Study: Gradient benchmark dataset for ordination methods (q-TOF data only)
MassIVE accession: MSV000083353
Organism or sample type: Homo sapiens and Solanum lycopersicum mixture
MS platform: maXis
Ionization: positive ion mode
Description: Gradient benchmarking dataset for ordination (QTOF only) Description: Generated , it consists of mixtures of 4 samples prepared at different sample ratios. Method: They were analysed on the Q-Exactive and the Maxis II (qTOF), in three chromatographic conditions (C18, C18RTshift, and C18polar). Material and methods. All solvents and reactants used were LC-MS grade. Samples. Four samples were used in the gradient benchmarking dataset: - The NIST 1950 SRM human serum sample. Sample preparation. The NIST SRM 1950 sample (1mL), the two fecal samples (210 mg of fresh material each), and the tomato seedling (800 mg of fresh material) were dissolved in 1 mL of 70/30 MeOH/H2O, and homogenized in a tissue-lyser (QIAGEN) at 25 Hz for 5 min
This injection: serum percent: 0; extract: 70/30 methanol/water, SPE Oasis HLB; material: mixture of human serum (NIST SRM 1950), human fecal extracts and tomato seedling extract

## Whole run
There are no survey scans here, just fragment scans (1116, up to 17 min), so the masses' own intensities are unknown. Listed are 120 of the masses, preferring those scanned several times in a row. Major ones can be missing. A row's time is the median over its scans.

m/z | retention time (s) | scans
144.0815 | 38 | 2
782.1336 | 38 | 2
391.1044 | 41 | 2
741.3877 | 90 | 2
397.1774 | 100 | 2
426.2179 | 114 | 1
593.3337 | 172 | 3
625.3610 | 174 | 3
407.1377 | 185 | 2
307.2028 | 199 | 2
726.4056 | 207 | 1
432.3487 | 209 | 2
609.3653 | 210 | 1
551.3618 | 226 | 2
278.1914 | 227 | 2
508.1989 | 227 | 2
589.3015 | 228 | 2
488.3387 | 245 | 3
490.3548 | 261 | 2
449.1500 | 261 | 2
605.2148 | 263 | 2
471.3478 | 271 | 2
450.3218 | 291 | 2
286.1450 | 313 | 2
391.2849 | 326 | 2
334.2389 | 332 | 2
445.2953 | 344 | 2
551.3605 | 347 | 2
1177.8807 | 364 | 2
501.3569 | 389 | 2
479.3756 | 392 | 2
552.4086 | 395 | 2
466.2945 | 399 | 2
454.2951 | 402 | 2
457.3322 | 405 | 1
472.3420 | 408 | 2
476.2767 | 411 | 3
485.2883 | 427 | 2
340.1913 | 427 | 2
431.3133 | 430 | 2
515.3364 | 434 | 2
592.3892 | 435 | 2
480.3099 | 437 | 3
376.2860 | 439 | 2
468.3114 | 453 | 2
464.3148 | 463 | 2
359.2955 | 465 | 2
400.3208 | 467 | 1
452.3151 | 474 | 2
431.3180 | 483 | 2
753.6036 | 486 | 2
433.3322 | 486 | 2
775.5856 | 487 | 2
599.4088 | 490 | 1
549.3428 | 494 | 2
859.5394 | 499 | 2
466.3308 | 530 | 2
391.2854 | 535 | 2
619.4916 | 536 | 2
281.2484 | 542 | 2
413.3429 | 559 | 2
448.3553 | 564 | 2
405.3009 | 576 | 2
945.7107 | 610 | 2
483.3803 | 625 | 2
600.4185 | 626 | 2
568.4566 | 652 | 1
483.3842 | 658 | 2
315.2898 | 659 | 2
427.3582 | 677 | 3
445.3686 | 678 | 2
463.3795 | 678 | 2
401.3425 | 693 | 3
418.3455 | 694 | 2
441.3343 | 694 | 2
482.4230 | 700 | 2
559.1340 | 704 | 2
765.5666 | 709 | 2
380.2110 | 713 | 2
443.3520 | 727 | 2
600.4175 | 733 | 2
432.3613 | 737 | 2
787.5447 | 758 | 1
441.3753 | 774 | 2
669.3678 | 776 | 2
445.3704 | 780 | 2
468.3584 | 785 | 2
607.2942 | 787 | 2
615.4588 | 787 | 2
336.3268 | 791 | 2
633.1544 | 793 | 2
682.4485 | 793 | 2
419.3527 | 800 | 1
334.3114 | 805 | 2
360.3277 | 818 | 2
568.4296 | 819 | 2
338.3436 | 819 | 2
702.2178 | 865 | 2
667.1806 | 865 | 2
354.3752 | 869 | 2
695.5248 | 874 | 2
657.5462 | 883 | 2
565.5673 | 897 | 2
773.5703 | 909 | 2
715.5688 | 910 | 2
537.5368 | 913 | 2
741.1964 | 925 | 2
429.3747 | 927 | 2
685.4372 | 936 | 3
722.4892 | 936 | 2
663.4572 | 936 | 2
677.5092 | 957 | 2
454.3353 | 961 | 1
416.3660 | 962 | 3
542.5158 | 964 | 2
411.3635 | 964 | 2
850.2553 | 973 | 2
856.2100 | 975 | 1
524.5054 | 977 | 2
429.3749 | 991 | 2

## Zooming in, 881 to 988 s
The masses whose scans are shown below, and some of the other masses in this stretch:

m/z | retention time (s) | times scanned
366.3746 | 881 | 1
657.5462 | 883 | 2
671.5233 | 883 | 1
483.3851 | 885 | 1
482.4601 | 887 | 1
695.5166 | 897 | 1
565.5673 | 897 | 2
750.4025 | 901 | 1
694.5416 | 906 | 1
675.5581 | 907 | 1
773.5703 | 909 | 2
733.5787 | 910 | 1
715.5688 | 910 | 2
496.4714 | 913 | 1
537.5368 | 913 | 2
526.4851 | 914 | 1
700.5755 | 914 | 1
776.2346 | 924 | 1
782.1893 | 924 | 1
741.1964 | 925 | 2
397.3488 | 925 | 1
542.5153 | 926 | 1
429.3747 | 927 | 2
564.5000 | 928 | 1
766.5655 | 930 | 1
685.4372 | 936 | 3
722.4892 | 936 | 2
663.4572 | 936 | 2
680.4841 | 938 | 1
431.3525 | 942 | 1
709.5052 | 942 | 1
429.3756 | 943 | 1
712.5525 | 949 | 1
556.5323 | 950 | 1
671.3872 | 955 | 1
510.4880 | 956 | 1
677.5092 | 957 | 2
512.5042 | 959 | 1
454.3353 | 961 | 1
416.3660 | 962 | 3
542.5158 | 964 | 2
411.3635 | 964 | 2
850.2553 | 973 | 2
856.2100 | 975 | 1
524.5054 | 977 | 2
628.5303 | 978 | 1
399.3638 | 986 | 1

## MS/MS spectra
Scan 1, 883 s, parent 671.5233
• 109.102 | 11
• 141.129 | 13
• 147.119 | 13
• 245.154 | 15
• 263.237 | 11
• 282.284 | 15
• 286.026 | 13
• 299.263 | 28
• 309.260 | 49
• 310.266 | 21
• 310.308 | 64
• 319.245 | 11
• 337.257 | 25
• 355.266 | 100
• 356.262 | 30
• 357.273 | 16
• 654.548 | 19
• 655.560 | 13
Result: Tentative composition C42H71O6+. A better scan would help confirm this.

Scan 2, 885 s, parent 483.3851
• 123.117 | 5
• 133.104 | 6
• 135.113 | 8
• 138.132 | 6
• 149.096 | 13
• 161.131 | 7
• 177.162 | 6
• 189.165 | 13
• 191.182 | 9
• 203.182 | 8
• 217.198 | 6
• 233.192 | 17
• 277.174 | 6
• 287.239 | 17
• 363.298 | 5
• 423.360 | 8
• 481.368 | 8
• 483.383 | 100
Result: Ion formula C32H51O3+; adduct and structure open.

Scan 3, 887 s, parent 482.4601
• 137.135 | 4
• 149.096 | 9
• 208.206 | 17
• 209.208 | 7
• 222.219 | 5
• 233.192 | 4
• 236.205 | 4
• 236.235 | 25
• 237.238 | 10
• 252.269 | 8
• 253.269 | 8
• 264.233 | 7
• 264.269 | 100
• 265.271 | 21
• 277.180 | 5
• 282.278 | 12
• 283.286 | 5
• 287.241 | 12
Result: Fragments are those of a ceramide. Mass fits Cer 18:1;O2/12:0, C30H59NO3, as [M+H]+. Double-bond positions are not determined.
Fragment ions:
149.096 C10H13O+
208.206 C14H26N+
233.192 C16H25O+
252.269 C17H34N+
264.233 C17H30NO+
264.269 C18H34N+

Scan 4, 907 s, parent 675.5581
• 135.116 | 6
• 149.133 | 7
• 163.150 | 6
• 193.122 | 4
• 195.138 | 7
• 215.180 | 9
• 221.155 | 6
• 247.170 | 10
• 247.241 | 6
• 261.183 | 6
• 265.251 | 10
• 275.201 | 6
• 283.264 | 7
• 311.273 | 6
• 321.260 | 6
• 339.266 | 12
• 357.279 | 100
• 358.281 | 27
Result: Ion formula C42H75O6+; adduct and structure open. Estimated probability 0.90. Likely class: Steroids and steroid derivatives.
Fragment ions:
149.133 C11H17+
193.122 C12H17O2+
195.138 C12H19O2+
215.180 C16H23+
221.155 C14H21O2+
247.170 C16H23O2+
247.241 C18H31+
265.251 C18H33O+
275.201 C18H27O2+
283.264 C18H35O2+
311.273 C23H35+
357.279 C24H37O2+

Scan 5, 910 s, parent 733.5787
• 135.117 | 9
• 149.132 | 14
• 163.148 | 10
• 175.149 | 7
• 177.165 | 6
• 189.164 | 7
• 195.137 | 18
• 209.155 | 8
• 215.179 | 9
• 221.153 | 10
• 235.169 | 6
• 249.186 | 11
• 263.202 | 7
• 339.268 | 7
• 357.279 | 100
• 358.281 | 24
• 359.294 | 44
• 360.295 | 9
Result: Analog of *OC1CCC2(C)C(C1)CC(O)C1C2CCC2(C)C(C(C)CCC(=O)O)CCC12 with * = one 22:6 acyl chain; mass difference +30.0470, +C2H6. Formula C48H76O5, [M+H]+. The link is tentative.
Fragment ions:
149.132 C11H17+
163.148 C12H19+
175.149 C13H19+
189.164 C14H21+
215.179 C16H23+
221.153 C14H21O2+
235.169 C15H23O2+
249.186 C16H25O2+
339.268 C24H35O+
357.279 C24H37O2+
359.294 C24H39O2+

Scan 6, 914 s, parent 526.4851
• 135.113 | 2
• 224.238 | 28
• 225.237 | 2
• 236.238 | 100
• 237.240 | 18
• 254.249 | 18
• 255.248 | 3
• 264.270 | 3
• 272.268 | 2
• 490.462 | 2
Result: Ion formula C32H64NO4+; adduct and structure open. Estimated probability 1.00.
Fragment ions:
224.238 C15H30N+
236.238 C16H30N+
254.249 C16H32NO+

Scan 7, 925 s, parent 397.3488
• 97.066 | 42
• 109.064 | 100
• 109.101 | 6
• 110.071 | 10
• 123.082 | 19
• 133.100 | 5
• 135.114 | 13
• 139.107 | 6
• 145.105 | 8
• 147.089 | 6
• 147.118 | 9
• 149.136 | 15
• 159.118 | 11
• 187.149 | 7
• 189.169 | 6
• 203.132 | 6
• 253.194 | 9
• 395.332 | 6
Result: Tentative composition C28H45O+. A better scan would help confirm this.

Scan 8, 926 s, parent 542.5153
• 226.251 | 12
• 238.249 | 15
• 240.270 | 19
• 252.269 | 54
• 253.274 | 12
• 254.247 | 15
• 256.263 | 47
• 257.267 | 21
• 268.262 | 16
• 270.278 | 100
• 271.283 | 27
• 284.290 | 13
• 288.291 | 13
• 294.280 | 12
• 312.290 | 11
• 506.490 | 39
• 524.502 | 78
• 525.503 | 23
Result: C33H68NO4+; most likely C33H67NO4 as [M+H]+. No structure assigned. Estimated probability 0.95. Likely class: Sphingolipids.
Fragment ions:
240.270 C16H34N+
252.269 C17H34N+
256.263 C16H34NO+
270.278 C17H36NO+
288.291 C17H38NO2+
294.280 C19H36NO+
312.290 C19H38NO2+
524.502 C33H66NO3+

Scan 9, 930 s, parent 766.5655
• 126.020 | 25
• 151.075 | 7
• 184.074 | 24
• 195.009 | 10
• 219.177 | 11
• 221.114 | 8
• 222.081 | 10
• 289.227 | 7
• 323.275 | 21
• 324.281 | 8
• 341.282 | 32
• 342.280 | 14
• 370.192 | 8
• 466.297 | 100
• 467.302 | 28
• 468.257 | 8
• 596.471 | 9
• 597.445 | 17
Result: Tentative composition C44H80NO7S+. Estimated probability 0.60.
Fragment ions:
151.075 C9H11O2+
219.177 C12H27OS+
323.275 C24H35+
342.280 C23H36NO+
370.192 C15H32NO7S+
466.297 C26H44NO4S+
596.471 C35H66NO4S+
597.445 C34H63NO5S+•
Candidates for C44H79NO7S [M+H]+, with the chance of each:
0.16 CCCCCCCCCCCCCCCCCC(=O)OC1CCC2(C)C(CCC3C2CC(O)C2(C)C(C(C)CCC(=O)NCCS(=O)(=O)O)CCC32)C1
0.84 other

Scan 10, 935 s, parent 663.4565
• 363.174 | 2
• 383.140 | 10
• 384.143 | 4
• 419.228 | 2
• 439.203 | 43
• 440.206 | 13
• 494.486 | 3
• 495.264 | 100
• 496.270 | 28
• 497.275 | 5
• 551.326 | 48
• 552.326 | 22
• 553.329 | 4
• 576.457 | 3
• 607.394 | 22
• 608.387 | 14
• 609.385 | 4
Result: C42H63O4P, seen as [M+H]+. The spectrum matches Tris(2,4-di-tert-butylphenyl)phosphate, CC(C)(C)c1ccc(OP(=O)(Oc2ccc(C(C)(C)C)cc2C(C)(C)C)Oc2ccc(C(C)(C)C)cc2C(C)(C)C)c(C(C)(C)C)c1 (MSI level 2). (Organic acids and derivatives / Organic phosphoric acids and derivatives).
Fragment ions:
383.140 C22H24O4P+
439.203 C26H32O4P+
551.326 C34H48O4P+
607.394 C38H56O4P+

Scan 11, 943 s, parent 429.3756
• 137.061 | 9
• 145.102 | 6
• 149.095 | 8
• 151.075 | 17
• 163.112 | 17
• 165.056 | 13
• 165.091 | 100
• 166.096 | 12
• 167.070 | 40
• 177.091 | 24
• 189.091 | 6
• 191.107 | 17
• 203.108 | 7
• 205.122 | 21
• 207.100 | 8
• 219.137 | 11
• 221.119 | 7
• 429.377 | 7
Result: Ion formula C29H49O2+; adduct and structure open. Estimated probability 0.96. Likely class: Prenol lipids.
Fragment ions:
137.061 C8H9O2+
145.102 C11H13+
151.075 C9H11O2+
163.112 C11H15O+
165.091 C10H13O2+
177.091 C11H13O2+
189.091 C12H13O2+
191.107 C12H15O2+
203.108 C13H15O2+
205.122 C13H17O2+
219.137 C14H19O2+
429.377 precursor

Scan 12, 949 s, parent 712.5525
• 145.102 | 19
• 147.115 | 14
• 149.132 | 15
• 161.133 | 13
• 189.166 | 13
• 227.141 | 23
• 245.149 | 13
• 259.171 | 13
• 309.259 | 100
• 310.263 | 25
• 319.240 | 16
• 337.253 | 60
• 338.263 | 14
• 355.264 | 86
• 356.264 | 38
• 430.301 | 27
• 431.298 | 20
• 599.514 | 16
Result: C44H74NO6+; most likely C44H73NO6 as [M+H]+. No structure assigned. Estimated probability 0.89. Likely class: Steroids and steroid derivatives.
Fragment ions:
145.102 C11H13+
149.132 C11H17+
161.133 C12H17+
259.171 C17H23O2+
309.259 C23H33+
337.253 C24H33O+
355.264 C24H35O2+
Candidates for C44H73NO6 [M+H]+, with the chance of each:
0.16 CCCCCCCCC=CCCCCCCCC(=O)OC1CCC2(C)C(CCC3C2CC(=O)C2(C)C(C(C)CCC(=O)NCC(=O)O)CCC32)C1 (in silico)
0.84 other

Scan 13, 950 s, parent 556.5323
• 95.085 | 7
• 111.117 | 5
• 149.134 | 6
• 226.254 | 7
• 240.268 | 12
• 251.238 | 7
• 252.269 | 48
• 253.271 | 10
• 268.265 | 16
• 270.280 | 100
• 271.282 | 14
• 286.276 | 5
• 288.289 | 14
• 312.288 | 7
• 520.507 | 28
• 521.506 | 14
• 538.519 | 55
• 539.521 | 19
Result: C34H70NO4+; most likely C34H69NO4 as [M+H]+. No structure assigned. Estimated probability 0.96. Likely class: Sphingolipids.
Fragment ions:
95.085 C7H11+
111.117 C8H15+
226.254 C15H32N+
240.268 C16H34N+
251.238 C17H31O+
252.269 C17H34N+
268.265 C17H34NO+
270.280 C17H36NO+
286.276 C17H36NO2+
288.289 C17H38NO2+
520.507 C34H66NO2+
538.519 C34H68NO3+

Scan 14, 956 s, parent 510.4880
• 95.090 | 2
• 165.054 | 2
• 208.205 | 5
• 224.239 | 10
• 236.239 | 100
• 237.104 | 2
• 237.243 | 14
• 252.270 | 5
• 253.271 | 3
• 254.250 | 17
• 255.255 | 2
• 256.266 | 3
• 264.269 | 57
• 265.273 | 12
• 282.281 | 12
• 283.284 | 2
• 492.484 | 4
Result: [M+H]+ of Cer 32:1;O2, C32H63NO3 (rule-based lipid annotation). Only the total of carbons and double bonds is known.
Fragment ions:
236.239 C16H30N+
252.270 C17H34N+
264.269 C18H34N+
282.281 C18H36NO+

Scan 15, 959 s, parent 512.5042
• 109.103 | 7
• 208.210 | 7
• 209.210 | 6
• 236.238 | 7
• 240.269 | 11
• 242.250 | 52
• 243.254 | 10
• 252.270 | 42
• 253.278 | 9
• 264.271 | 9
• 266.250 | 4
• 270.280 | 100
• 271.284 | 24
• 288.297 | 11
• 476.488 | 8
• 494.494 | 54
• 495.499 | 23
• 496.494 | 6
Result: C32H66NO3+; most likely C32H65NO3 as [M+H]+. No structure assigned. Estimated probability 0.96. Likely class: Sphingolipids.
Fragment ions:
236.238 C16H30N+
240.269 C16H34N+
252.270 C17H34N+
270.280 C17H36NO+
494.494 C32H64NO2+

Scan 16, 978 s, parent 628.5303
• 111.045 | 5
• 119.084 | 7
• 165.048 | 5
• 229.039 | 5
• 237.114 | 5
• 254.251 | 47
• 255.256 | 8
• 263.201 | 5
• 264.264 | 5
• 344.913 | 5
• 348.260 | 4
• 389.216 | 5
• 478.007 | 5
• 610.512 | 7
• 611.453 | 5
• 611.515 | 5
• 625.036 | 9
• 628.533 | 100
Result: Tentative composition C40H70NO4+. A better scan would help confirm this.

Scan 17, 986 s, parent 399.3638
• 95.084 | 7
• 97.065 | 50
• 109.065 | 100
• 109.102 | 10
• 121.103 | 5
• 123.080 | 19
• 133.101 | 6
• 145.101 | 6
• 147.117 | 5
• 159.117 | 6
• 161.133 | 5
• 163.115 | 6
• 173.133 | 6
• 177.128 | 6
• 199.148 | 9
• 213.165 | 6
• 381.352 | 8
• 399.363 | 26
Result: [M+H]+ of C28H46O; best candidate, uncertain: campest-4-en-3-one, CC(C)C(C)CCC(C)C1CCC2C3CCC4=CC(=O)CCC4(C)C3CCC12C. Estimated probability 0.67. Likely class: Steroids and steroid derivatives.
Fragment ions:
97.065 C6H9O+
109.065 C7H9O+
109.102 C8H13+
123.080 C8H11O+
133.101 C10H13+
145.101 C11H13+
147.117 C11H15+
159.117 C12H15+
161.133 C12H17+
173.133 C13H17+
177.128 C12H17O+
199.148 C15H19+
381.352 C28H45+
399.363 precursor
Candidates for C28H46O [M+H]+, with the chance of each:
0.67 campest-4-en-3-one, CC(C)C(C)CCC(C)C1CCC2C3CCC4=CC(=O)CCC4(C)C3CCC12C
0.03 CCC(C)CCCC(C)C1CCC2C3CCC4=CC(=O)CCC4(C)C3CCC12C
0.30 other

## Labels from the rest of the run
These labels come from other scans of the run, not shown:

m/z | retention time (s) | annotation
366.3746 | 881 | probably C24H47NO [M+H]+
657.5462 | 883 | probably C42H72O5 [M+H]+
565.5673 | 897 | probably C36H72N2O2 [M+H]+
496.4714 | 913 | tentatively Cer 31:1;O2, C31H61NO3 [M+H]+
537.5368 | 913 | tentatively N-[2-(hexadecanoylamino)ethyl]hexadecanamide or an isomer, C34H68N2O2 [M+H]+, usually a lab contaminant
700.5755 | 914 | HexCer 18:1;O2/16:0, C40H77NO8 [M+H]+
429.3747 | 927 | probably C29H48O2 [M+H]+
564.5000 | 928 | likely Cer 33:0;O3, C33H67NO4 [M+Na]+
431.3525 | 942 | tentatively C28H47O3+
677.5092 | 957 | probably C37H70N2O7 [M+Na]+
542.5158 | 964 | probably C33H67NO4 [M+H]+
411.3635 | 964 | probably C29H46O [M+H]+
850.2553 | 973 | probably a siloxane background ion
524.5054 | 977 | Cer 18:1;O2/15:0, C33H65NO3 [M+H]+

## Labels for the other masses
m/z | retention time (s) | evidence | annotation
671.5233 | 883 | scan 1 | tentatively C42H71O6+
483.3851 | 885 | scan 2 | probably C32H51O3+
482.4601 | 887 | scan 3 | Cer 18:1;O2/12:0, C30H59NO3 [M+H]+
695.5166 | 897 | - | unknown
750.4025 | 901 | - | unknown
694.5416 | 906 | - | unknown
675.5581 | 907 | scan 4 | C42H75O6+
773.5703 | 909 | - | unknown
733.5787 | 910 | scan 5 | probably C48H76O5 [M+H]+
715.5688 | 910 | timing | probably [M+H-H2O]+ of the molecule that gives 733.5787 (C48H76O5)
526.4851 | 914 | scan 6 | C32H64NO4+
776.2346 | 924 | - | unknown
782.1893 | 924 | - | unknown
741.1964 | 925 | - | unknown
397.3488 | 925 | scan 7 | tentatively C28H45O+
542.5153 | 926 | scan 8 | probably C33H67NO4 [M+H]+
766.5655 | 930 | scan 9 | tentatively C44H80NO7S+
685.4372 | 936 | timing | probably [M+Na]+ of the molecule that gives 663.4572 (putatively Tris(2,4-di-tert-butylphenyl)phosphate), usually a lab contaminant
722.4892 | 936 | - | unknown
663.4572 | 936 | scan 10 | putatively Tris(2,4-di-tert-butylphenyl)phosphate, C42H63O4P [M+H]+, usually a lab contaminant
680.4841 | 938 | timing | probably [M+NH4]+ of the molecule that gives 663.4572 (putatively Tris(2,4-di-tert-butylphenyl)phosphate), usually a lab contaminant
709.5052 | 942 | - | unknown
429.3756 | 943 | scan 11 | C29H49O2+
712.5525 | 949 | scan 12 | probably C44H73NO6 [M+H]+
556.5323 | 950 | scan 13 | probably C34H69NO4 [M+H]+
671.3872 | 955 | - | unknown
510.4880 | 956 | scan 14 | Cer 32:1;O2, C32H63NO3 [M+H]+
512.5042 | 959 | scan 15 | probably C32H65NO3 [M+H]+
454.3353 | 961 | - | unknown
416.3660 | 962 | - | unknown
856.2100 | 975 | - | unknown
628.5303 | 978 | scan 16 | tentatively C40H70NO4+
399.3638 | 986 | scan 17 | tentatively campest-4-en-3-one, C28H46O [M+H]+

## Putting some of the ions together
- At 910 s, 2 masses probably come from one molecule, C48H76O5: 733.5787 [M+H]+ and 715.5688 [M+H-H2O]+.
- At 936 s, 3 masses probably come from one molecule, putatively Tris(2,4-di-tert-butylphenyl)phosphate (C42H63O4P), usually a lab contaminant: 663.4572 [M+H]+, 685.4372 [M+Na]+ and 680.4841 [M+NH4]+.